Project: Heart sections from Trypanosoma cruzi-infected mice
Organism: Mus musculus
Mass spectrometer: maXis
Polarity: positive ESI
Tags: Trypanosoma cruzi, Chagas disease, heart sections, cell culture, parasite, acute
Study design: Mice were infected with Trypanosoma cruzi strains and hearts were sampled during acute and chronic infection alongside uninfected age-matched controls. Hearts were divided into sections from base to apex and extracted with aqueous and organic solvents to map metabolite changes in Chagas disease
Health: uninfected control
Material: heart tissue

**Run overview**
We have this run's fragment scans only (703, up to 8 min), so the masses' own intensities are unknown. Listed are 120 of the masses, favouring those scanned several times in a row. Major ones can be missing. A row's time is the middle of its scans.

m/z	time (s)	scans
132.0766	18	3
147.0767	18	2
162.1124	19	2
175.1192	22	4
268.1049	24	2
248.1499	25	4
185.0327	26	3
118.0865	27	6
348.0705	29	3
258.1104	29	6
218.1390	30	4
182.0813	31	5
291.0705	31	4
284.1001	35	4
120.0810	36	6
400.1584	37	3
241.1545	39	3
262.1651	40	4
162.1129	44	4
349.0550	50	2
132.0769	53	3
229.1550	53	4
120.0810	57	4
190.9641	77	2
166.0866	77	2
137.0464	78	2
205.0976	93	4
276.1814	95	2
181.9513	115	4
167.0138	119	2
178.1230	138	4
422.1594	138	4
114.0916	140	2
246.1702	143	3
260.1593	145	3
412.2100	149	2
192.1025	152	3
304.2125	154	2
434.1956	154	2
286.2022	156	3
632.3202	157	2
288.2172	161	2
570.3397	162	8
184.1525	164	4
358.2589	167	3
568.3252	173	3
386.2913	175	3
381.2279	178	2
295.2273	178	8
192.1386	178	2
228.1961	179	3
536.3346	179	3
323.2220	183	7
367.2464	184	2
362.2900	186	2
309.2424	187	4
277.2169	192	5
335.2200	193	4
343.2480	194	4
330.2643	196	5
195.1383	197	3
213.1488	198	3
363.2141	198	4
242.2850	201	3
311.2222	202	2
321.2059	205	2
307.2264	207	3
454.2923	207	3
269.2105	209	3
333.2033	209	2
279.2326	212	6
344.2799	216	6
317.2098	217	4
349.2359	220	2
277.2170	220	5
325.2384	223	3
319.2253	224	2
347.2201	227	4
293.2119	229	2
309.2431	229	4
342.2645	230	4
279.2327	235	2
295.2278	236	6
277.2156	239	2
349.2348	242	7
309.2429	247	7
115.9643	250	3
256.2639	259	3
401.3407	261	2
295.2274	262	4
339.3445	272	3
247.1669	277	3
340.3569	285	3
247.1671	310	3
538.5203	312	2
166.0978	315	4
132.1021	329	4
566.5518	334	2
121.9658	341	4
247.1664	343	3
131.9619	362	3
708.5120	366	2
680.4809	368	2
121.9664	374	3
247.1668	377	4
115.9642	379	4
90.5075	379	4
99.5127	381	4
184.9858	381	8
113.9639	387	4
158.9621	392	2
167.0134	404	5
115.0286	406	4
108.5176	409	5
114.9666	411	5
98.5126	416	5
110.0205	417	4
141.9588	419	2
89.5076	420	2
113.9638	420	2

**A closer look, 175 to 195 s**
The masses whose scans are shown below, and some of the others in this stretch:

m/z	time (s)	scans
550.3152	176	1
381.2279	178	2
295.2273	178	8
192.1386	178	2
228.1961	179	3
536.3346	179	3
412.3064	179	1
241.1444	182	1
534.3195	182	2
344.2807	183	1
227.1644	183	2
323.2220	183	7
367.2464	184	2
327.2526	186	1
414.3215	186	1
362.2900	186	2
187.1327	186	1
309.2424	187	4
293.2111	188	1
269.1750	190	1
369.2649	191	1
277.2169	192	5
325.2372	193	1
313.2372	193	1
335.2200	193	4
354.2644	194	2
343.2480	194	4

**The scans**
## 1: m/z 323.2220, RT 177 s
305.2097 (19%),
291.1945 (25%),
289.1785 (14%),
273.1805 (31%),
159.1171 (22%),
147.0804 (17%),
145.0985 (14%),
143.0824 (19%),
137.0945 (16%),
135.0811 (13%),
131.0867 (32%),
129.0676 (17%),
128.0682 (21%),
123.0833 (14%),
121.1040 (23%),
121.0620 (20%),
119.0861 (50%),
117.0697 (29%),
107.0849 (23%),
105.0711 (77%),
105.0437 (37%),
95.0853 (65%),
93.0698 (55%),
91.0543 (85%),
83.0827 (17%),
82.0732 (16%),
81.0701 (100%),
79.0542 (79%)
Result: Ion formula C19H31O4+; adduct and structure open.
Peak formulas, by exact mass: 79.0542 C6H7+ | 81.0701 C6H9+ | 91.0543 C7H7+ | 93.0698 C7H9+ | 95.0853 C7H11+ | 105.0711 C8H9+ | 107.0849 C8H11+ | 117.0697 C9H9+ | 119.0861 C9H11+ | 131.0867 C10H11+ | 135.0811 C9H11O+ | 147.0804 C10H11O+ | 159.1171 C12H15+ | 289.1785 C18H25O3+ | 291.1945 C18H27O3+ | 305.2097 C19H29O3+

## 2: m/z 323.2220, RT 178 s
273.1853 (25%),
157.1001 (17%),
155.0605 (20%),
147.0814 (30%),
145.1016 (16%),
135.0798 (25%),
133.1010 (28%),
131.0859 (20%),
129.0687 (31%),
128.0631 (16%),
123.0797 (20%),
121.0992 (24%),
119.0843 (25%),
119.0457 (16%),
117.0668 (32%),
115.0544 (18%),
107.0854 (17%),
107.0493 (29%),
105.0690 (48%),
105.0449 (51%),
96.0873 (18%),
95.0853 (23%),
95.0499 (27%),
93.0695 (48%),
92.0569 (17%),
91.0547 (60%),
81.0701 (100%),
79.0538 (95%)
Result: Ion formula C19H31O4+; adduct and structure open.
Peak formulas, by exact mass: 79.0538 C6H7+ | 81.0701 C6H9+ | 91.0547 C7H7+ | 93.0695 C7H9+ | 95.0499 C6H7O+ | 95.0853 C7H11+ | 105.0690 C8H9+ | 107.0493 C7H7O+ | 107.0854 C8H11+ | 115.0544 C9H7+ | 119.0843 C9H11+ | 123.0797 C8H11O+ | 129.0687 C10H9+ | 131.0859 C10H11+ | 133.1010 C10H13+ | 135.0798 C9H11O+ | 145.1016 C11H13+ | 147.0814 C10H11O+ | 157.1001 C12H13+ | 273.1853 C18H25O2+

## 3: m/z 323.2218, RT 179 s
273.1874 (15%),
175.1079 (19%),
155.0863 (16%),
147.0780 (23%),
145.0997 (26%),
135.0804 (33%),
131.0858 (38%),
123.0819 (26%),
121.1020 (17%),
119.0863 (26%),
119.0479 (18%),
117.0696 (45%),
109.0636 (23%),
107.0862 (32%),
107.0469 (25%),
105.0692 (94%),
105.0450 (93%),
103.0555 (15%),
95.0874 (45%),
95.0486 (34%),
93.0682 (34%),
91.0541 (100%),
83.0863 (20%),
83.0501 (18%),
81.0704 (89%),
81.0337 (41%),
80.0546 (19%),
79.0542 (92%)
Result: Ion formula C19H31O4+; adduct and structure open.
Peak formulas, by exact mass: 79.0542 C6H7+ | 81.0337 C5H5O+ | 81.0704 C6H9+ | 83.0501 C5H7O+ | 83.0863 C6H11+ | 91.0541 C7H7+ | 95.0486 C6H7O+ | 95.0874 C7H11+ | 103.0555 C8H7+ | 105.0692 C8H9+ | 107.0862 C8H11+ | 109.0636 C7H9O+ | 117.0696 C9H9+ | 119.0863 C9H11+ | 121.1020 C9H13+ | 123.0819 C8H11O+ | 131.0858 C10H11+ | 135.0804 C9H11O+ | 155.0863 C12H11+ | 273.1874 C18H25O2+

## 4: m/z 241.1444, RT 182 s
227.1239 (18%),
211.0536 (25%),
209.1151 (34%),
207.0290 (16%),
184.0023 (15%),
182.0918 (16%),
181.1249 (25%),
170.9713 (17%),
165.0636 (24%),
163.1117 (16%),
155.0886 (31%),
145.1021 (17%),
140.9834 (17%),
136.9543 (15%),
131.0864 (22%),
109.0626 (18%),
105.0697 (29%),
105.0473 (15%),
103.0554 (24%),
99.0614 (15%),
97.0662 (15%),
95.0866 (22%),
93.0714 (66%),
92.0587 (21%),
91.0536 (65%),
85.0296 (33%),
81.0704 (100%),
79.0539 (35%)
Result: Ion formula probably C13H21O4+.

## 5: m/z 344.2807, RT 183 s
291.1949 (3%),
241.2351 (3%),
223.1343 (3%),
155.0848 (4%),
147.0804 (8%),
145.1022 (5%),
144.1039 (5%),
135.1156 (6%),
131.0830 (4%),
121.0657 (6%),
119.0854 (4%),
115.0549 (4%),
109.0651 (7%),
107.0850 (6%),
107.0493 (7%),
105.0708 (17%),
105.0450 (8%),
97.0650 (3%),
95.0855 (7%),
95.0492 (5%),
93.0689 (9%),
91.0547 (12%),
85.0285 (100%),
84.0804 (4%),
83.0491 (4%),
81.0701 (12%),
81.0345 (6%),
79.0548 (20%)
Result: Ion formula probably C19H38NO4+. Class: Fatty Acyls.
Peak formulas, by exact mass: 79.0548 C6H7+ | 81.0345 C5H5O+ | 81.0701 C6H9+ | 85.0285 C4H5O2+ | 91.0547 C7H7+ | 93.0689 C7H9+ | 95.0492 C6H7O+ | 95.0855 C7H11+ | 105.0708 C8H9+ | 107.0493 C7H7O+ | 107.0850 C8H11+ | 109.0651 C7H9O+ | 115.0549 C9H7+ | 119.0854 C9H11+ | 121.0657 C8H9O+ | 135.1156 C10H15+ | 144.1039 C7H14NO2+ | 145.1022 C11H13+ | 147.0804 C10H11O+

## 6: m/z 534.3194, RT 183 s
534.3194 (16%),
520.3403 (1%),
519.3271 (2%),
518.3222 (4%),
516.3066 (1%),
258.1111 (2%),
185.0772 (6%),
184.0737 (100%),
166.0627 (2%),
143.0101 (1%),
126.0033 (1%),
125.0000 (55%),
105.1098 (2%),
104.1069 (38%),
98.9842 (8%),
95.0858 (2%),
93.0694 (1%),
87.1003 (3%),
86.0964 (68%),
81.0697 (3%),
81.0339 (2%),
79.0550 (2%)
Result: Likely the lipid PC 18:2 (C26H48NO8P, [M+H]+).
Peak formulas, by exact mass: 86.0964 C5H12N+ | 98.9842 H4O4P+ | 104.1069 C5H14NO+ | 125.0000 C2H6O4P+ | 184.0737 C5H15NO4P+ | 534.3194 precursor

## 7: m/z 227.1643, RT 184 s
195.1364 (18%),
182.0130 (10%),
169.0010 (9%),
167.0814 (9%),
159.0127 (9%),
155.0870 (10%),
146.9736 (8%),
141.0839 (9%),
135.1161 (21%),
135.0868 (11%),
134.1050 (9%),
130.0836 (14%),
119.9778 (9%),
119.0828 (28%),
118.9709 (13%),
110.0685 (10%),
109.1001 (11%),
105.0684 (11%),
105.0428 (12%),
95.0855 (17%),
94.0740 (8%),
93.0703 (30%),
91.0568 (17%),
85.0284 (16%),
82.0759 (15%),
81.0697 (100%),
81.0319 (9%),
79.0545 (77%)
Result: Ion formula probably C13H23O3+.
Peak formulas, by exact mass: 79.0545 C6H7+ | 81.0697 C6H9+ | 85.0284 C4H5O2+ | 93.0703 C7H9+ | 95.0855 C7H11+ | 109.1001 C8H13+ | 135.1161 C10H15+

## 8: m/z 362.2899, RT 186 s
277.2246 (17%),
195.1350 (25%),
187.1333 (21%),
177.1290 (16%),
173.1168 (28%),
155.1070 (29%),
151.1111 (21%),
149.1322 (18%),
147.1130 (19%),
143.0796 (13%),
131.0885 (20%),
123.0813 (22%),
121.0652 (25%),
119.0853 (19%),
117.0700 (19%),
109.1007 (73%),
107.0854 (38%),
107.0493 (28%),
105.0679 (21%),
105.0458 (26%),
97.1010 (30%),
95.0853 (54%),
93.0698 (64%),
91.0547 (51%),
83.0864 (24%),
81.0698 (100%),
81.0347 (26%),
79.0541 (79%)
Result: Likely the lipid FA 18:1;O3 methyl ester (C19H36O5, [M+NH4]+).
Peak formulas, by exact mass: 79.0541 C6H7+ | 81.0347 C5H5O+ | 81.0698 C6H9+ | 83.0864 C6H11+ | 91.0547 C7H7+ | 93.0698 C7H9+ | 95.0853 C7H11+ | 97.1010 C7H13+ | 107.0493 C7H7O+ | 107.0854 C8H11+ | 109.1007 C8H13+ | 117.0700 C9H9+ | 119.0853 C9H11+ | 121.0652 C8H9O+ | 123.0813 C8H11O+ | 149.1322 C11H17+ | 151.1111 C10H15O+ | 155.1070 C9H15O2+ | 173.1168 C9H17O3+ | 177.1290 C12H17O+ | 187.1333 C10H19O3+

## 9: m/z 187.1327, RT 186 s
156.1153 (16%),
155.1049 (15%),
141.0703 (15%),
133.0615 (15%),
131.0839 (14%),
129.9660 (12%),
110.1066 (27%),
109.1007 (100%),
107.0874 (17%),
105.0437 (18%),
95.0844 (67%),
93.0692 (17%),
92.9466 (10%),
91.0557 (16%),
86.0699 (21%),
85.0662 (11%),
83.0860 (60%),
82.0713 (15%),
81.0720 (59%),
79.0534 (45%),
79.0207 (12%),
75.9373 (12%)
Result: C10H19O3+; most likely C10H18O3 as [M+H]+. No structure assigned. This scan alone may not settle the call.
Peak formulas, by exact mass: 79.0534 C6H7+ | 83.0860 C6H11+ | 85.0662 C5H9O+ | 91.0557 C7H7+ | 93.0692 C7H9+ | 95.0844 C7H11+ | 107.0874 C8H11+ | 109.1007 C8H13+

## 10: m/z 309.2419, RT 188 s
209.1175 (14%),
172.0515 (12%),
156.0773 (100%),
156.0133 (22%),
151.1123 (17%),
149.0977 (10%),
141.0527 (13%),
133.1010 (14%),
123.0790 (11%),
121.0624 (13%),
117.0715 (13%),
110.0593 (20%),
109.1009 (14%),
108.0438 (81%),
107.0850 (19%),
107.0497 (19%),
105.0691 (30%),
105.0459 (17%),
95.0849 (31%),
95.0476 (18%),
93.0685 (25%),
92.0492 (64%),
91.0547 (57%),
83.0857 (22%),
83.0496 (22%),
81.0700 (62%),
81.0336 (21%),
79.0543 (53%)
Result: Appears at about the same time as scan 8, and the two masses fit one molecule, C19H36O5, as [M+NH4]+ there and [M+H-2H2O]+ here. So this ion is probably C19H33O3+.
Peak formulas, by exact mass: 79.0543 C6H7+ | 81.0336 C5H5O+ | 81.0700 C6H9+ | 83.0496 C5H7O+ | 83.0857 C6H11+ | 91.0547 C7H7+ | 95.0849 C7H11+ | 105.0691 C8H9+ | 107.0497 C7H7O+ | 107.0850 C8H11+ | 109.1009 C8H13+ | 117.0715 C9H9+ | 133.1010 C10H13+ | 149.0977 C10H13O+ | 151.1123 C10H15O+ | 209.1175 C12H17O3+

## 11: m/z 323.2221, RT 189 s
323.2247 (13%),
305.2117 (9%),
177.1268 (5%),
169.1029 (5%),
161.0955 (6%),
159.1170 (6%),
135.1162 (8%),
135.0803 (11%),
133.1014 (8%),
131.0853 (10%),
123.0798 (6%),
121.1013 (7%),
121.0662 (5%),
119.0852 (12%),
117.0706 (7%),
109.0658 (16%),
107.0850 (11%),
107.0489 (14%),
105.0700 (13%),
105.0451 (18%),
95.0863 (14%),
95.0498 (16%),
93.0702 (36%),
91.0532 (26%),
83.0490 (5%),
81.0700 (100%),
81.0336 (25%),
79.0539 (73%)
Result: Ion formula C19H31O4+; adduct and structure open.
Peak formulas, by exact mass: 79.0539 C6H7+ | 81.0336 C5H5O+ | 81.0700 C6H9+ | 83.0490 C5H7O+ | 91.0532 C7H7+ | 93.0702 C7H9+ | 95.0498 C6H7O+ | 95.0863 C7H11+ | 105.0700 C8H9+ | 107.0489 C7H7O+ | 107.0850 C8H11+ | 109.0658 C7H9O+ | 117.0706 C9H9+ | 119.0852 C9H11+ | 121.0662 C8H9O+ | 121.1013 C9H13+ | 123.0798 C8H11O+ | 131.0853 C10H11+ | 133.1014 C10H13+ | 135.0803 C9H11O+ | 135.1162 C10H15+ | 159.1170 C12H15+ | 161.0955 C11H13O+ | 169.1029 C13H13+ | 177.1268 C12H17O+ | 305.2117 C19H29O3+ | 323.2247 precursor

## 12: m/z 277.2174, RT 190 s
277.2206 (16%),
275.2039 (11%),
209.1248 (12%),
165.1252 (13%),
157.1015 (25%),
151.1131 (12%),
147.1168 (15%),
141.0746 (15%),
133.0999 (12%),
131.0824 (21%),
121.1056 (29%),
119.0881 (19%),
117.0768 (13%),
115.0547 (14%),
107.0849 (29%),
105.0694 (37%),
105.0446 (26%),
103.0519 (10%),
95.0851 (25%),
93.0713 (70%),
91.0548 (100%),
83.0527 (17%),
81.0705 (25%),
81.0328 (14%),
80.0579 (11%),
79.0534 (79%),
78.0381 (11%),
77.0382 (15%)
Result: Ion formula C18H29O2+; adduct and structure open.
Candidates for C18H28O2 [M+H]+, with the chance of each: Bolandiol, CC12CCC3C4CCC(O)C=C4CCC3C1CCC2O, p=10% | 19-Nor-5-androstenediol, CC12CCC3C4CCC(O)CC4=CCC3C1CCC2O, p=9% | CC12CCC3C4CCCC(=O)C4CCC3C1CCC2O, p=4% | CC12CCC3C4=C(CCC3C1CCC2O)CC(O)CC4, p=3% | other, p=74%
Peak formulas, by exact mass: 77.0382 C6H5+ | 79.0534 C6H7+ | 81.0328 C5H5O+ | 81.0705 C6H9+ | 91.0548 C7H7+ | 93.0713 C7H9+ | 95.0851 C7H11+ | 105.0694 C8H9+ | 107.0849 C8H11+ | 115.0547 C9H7+ | 147.1168 C11H15+ | 151.1131 C10H15O+

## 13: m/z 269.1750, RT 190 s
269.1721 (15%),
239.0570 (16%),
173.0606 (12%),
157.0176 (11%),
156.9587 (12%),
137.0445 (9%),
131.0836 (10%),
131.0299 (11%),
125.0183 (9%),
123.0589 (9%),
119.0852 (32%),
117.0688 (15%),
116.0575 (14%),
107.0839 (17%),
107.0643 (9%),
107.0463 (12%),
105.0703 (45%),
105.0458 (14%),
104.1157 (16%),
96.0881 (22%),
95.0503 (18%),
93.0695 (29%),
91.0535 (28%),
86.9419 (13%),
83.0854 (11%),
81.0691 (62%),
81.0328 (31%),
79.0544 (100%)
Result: Ion formula probably C15H25O4+.
Peak formulas, by exact mass: 79.0544 C6H7+ | 81.0328 C5H5O+ | 81.0691 C6H9+ | 83.0854 C6H11+ | 91.0535 C7H7+ | 93.0695 C7H9+ | 95.0503 C6H7O+ | 105.0703 C8H9+ | 117.0688 C9H9+ | 119.0852 C9H11+

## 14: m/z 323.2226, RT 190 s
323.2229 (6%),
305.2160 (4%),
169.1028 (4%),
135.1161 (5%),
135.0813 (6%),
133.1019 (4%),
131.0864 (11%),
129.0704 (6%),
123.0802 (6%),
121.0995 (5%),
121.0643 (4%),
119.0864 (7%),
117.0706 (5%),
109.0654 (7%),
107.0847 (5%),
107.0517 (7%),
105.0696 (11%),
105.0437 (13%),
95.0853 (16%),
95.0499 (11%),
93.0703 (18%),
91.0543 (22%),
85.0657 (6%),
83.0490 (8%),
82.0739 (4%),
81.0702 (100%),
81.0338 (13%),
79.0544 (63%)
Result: Ion formula C19H31O4+; adduct and structure open.
Peak formulas, by exact mass: 79.0544 C6H7+ | 81.0338 C5H5O+ | 81.0702 C6H9+ | 83.0490 C5H7O+ | 85.0657 C5H9O+ | 91.0543 C7H7+ | 93.0703 C7H9+ | 95.0499 C6H7O+ | 95.0853 C7H11+ | 105.0696 C8H9+ | 107.0847 C8H11+ | 109.0654 C7H9O+ | 117.0706 C9H9+ | 119.0864 C9H11+ | 121.0643 C8H9O+ | 123.0802 C8H11O+ | 129.0704 C10H9+ | 131.0864 C10H11+ | 135.0813 C9H11O+ | 135.1161 C10H15+ | 323.2229 precursor

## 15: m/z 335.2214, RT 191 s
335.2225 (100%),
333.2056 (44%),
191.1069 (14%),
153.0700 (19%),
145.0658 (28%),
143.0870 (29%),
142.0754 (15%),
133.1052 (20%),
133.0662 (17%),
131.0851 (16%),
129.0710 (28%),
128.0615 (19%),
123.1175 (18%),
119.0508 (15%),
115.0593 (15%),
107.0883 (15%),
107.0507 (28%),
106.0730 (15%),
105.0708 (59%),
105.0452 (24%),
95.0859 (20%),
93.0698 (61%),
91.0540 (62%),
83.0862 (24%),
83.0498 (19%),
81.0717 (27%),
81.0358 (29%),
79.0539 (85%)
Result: C20H31O4+; most likely C20H30O4 as [M+H]+. No structure assigned.
Candidates for C20H32O5 [M+H-H2O]+, with the chance of each: 15-keto Prostaglandin E1, CCCCCC(=O)C=CC1C(O)CC(=O)C1CCCCCCC(=O)O, p=18% | other, p=82%
Peak formulas, by exact mass: 79.0539 C6H7+ | 81.0717 C6H9+ | 83.0498 C5H7O+ | 83.0862 C6H11+ | 91.0540 C7H7+ | 93.0698 C7H9+ | 95.0859 C7H11+ | 105.0708 C8H9+ | 107.0507 C7H7O+ | 119.0508 C8H7O+ | 123.1175 C9H15+ | 129.0710 C10H9+ | 131.0851 C10H11+ | 133.0662 C9H9O+ | 143.0870 C11H11+ | 145.0658 C10H9O+ | 153.0700 C12H9+ | 191.1069 C12H15O2+ | 335.2225 precursor

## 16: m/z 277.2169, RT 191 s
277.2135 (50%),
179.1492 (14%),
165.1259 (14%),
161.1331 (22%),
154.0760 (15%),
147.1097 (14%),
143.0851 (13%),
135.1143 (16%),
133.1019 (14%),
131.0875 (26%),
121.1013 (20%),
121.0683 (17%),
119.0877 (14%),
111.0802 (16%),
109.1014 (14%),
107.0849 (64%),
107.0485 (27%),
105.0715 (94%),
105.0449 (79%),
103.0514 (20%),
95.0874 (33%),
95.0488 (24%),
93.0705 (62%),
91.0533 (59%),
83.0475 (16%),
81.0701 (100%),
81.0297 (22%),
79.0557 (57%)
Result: Ion formula C18H29O2+; adduct and structure open.
Peak formulas, by exact mass: 79.0557 C6H7+ | 81.0701 C6H9+ | 91.0533 C7H7+ | 93.0705 C7H9+ | 95.0488 C6H7O+ | 95.0874 C7H11+ | 105.0715 C8H9+ | 107.0485 C7H7O+ | 107.0849 C8H11+ | 109.1014 C8H13+ | 111.0802 C7H11O+ | 121.1013 C9H13+ | 131.0875 C10H11+ | 133.1019 C10H13+ | 143.0851 C11H11+ | 161.1331 C12H17+

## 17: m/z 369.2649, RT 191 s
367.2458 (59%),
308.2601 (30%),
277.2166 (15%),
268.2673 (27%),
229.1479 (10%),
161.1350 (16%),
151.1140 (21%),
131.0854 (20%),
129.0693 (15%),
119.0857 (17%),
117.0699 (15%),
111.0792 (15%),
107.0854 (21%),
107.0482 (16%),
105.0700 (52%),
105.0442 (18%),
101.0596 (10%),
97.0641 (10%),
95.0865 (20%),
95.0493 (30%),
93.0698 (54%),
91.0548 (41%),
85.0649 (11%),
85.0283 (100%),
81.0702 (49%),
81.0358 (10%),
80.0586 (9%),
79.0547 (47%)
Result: Ion formula probably C21H37O5+.
Peak formulas, by exact mass: 79.0547 C6H7+ | 81.0702 C6H9+ | 85.0283 C4H5O2+ | 85.0649 C5H9O+ | 91.0548 C7H7+ | 93.0698 C7H9+ | 95.0493 C6H7O+ | 95.0865 C7H11+ | 97.0641 C6H9O+ | 101.0596 C5H9O2+ | 105.0700 C8H9+ | 107.0482 C7H7O+ | 107.0854 C8H11+ | 111.0792 C7H11O+ | 117.0699 C9H9+ | 119.0857 C9H11+ | 129.0693 C10H9+ | 131.0854 C10H11+ | 277.2166 C18H29O2+

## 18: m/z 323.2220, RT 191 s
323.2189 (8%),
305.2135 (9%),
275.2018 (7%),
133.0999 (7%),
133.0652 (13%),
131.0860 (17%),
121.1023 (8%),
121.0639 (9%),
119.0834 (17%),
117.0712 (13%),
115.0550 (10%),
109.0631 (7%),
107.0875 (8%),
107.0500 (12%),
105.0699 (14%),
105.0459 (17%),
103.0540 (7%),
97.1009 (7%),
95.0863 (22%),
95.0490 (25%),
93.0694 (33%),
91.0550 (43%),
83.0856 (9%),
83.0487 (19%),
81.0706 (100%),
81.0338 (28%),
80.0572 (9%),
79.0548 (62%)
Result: Ion formula C19H31O4+; adduct and structure open.
Peak formulas, by exact mass: 79.0548 C6H7+ | 81.0338 C5H5O+ | 81.0706 C6H9+ | 83.0487 C5H7O+ | 83.0856 C6H11+ | 91.0550 C7H7+ | 93.0694 C7H9+ | 95.0490 C6H7O+ | 95.0863 C7H11+ | 97.1009 C7H13+ | 103.0540 C8H7+ | 105.0699 C8H9+ | 107.0500 C7H7O+ | 107.0875 C8H11+ | 115.0550 C9H7+ | 117.0712 C9H9+ | 121.0639 C8H9O+ | 121.1023 C9H13+ | 131.0860 C10H11+ | 133.0652 C9H9O+ | 275.2018 C18H27O2+ | 305.2135 C19H29O3+ | 323.2189 precursor

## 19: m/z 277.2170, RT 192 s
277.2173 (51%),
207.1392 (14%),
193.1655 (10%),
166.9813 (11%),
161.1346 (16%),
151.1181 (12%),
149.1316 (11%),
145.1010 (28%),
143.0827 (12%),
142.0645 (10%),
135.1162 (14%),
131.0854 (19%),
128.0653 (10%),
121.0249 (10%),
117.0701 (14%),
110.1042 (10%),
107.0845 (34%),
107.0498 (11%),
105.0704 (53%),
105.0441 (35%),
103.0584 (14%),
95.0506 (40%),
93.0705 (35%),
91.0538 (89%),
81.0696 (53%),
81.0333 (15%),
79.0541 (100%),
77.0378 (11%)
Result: Ion formula C18H29O2+; adduct and structure open.
Peak formulas, by exact mass: 77.0378 C6H5+ | 79.0541 C6H7+ | 81.0333 C5H5O+ | 81.0696 C6H9+ | 91.0538 C7H7+ | 93.0705 C7H9+ | 95.0506 C6H7O+ | 105.0704 C8H9+ | 107.0845 C8H11+ | 117.0701 C9H9+ | 131.0854 C10H11+ | 135.1162 C10H15+ | 145.1010 C11H13+ | 149.1316 C11H17+ | 161.1346 C12H17+ | 207.1392 C13H19O2+ | 277.2173 precursor

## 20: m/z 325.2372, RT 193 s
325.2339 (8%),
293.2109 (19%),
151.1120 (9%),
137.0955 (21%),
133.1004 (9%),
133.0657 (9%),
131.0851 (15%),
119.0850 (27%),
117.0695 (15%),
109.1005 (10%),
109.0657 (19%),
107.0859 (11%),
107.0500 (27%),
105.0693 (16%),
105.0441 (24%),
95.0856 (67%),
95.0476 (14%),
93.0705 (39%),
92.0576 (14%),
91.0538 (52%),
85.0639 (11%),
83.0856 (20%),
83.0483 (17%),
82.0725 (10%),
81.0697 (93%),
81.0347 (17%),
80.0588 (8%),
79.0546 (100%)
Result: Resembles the [M+H-H2O]+ spectrum of 15(S)-15-methyl Prostaglandin E1 (CCCCCC(C)(O)C=CC1C(O)CC(=O)C1CCCCCCC(=O)O, m/z 351.2530); the precursor differs by -C2H2. Ion formula C19H33O4+. The formula is firmer than the structure.
Peak formulas, by exact mass: 79.0546 C6H7+ | 81.0347 C5H5O+ | 81.0697 C6H9+ | 83.0483 C5H7O+ | 83.0856 C6H11+ | 91.0538 C7H7+ | 93.0705 C7H9+ | 95.0856 C7H11+ | 105.0693 C8H9+ | 107.0500 C7H7O+ | 107.0859 C8H11+ | 109.0657 C7H9O+ | 109.1005 C8H13+ | 117.0695 C9H9+ | 119.0850 C9H11+ | 131.0851 C10H11+ | 133.0657 C9H9O+ | 133.1004 C10H13+ | 151.1120 C10H15O+

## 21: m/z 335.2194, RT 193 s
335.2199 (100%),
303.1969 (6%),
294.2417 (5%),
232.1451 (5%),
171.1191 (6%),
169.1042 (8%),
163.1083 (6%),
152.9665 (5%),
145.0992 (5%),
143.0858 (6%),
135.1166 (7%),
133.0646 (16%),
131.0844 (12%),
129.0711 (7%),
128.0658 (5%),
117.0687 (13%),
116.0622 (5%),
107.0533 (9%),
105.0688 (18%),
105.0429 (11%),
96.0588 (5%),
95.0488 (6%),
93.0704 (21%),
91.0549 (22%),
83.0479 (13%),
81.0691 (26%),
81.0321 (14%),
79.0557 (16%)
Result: C20H31O4+; most likely C20H30O4 as [M+H]+. No structure assigned.
Candidates for C20H32O5 [M+H-H2O]+, with the chance of each: 15-keto Prostaglandin E1, CCCCCC(=O)C=CC1C(O)CC(=O)C1CCCCCCC(=O)O, p=18% | other, p=82%
Peak formulas, by exact mass: 79.0557 C6H7+ | 81.0321 C5H5O+ | 81.0691 C6H9+ | 83.0479 C5H7O+ | 91.0549 C7H7+ | 93.0704 C7H9+ | 95.0488 C6H7O+ | 105.0688 C8H9+ | 117.0687 C9H9+ | 129.0711 C10H9+ | 131.0844 C10H11+ | 133.0646 C9H9O+ | 135.1166 C10H15+ | 143.0858 C11H11+ | 171.1191 C13H15+ | 303.1969 C19H27O3+ | 335.2199 precursor

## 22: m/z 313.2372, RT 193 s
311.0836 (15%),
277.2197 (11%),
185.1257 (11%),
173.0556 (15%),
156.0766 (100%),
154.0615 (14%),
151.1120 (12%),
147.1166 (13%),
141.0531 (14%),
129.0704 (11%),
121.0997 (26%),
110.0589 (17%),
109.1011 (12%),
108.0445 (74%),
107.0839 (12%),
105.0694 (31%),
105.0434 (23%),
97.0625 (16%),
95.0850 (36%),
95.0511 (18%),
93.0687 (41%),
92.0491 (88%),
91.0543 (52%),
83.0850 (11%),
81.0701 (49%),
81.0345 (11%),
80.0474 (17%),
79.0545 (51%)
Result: Ion formula C18H33O4+; adduct and structure open. This scan alone may not settle the call.

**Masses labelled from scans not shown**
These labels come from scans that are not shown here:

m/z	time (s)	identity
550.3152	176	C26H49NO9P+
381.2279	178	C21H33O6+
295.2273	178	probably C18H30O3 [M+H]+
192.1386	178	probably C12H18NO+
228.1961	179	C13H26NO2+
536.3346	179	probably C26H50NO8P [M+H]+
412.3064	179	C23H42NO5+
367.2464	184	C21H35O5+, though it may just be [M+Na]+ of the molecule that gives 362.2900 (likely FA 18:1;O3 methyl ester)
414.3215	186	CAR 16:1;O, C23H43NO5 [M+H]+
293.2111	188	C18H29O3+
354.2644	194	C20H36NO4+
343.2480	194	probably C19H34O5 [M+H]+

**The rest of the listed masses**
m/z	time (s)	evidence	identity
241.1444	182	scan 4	tentatively C13H21O4+
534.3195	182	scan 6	likely PC 18:2, C26H48NO8P [M+H]+
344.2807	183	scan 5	tentatively C19H38NO4+
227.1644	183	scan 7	tentatively C13H23O3+
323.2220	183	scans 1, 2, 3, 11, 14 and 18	C19H31O4+
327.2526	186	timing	probably [M+H-H2O]+ of the molecule that gives 362.2900 (likely FA 18:1;O3 methyl ester)
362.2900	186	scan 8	likely FA 18:1;O3 methyl ester, C19H36O5 [M+NH4]+
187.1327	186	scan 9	probably C10H18O3 [M+H]+
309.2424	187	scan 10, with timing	probably [M+H-2H2O]+ of the molecule that gives 362.2900 (likely FA 18:1;O3 methyl ester)
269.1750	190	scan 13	tentatively C15H25O4+
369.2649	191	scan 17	tentatively C21H37O5+
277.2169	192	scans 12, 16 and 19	C18H29O2+
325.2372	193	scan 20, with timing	probably [M+H-H2O]+ of the molecule that gives 343.2480 (C19H34O5)
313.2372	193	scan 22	probably C18H33O4+
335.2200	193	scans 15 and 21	probably C20H30O4 [M+H]+

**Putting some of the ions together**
- At 186 s, 3 masses probably come from one molecule, likely FA 18:1;O3 methyl ester (C19H36O5): 362.2900 [M+NH4]+, 327.2526 [M+H-H2O]+ and 309.2424 [M+H-2H2O]+.
- At 194 s, 2 masses probably come from one molecule, C19H34O5: 343.2480 [M+H]+ and 325.2372 [M+H-H2O]+.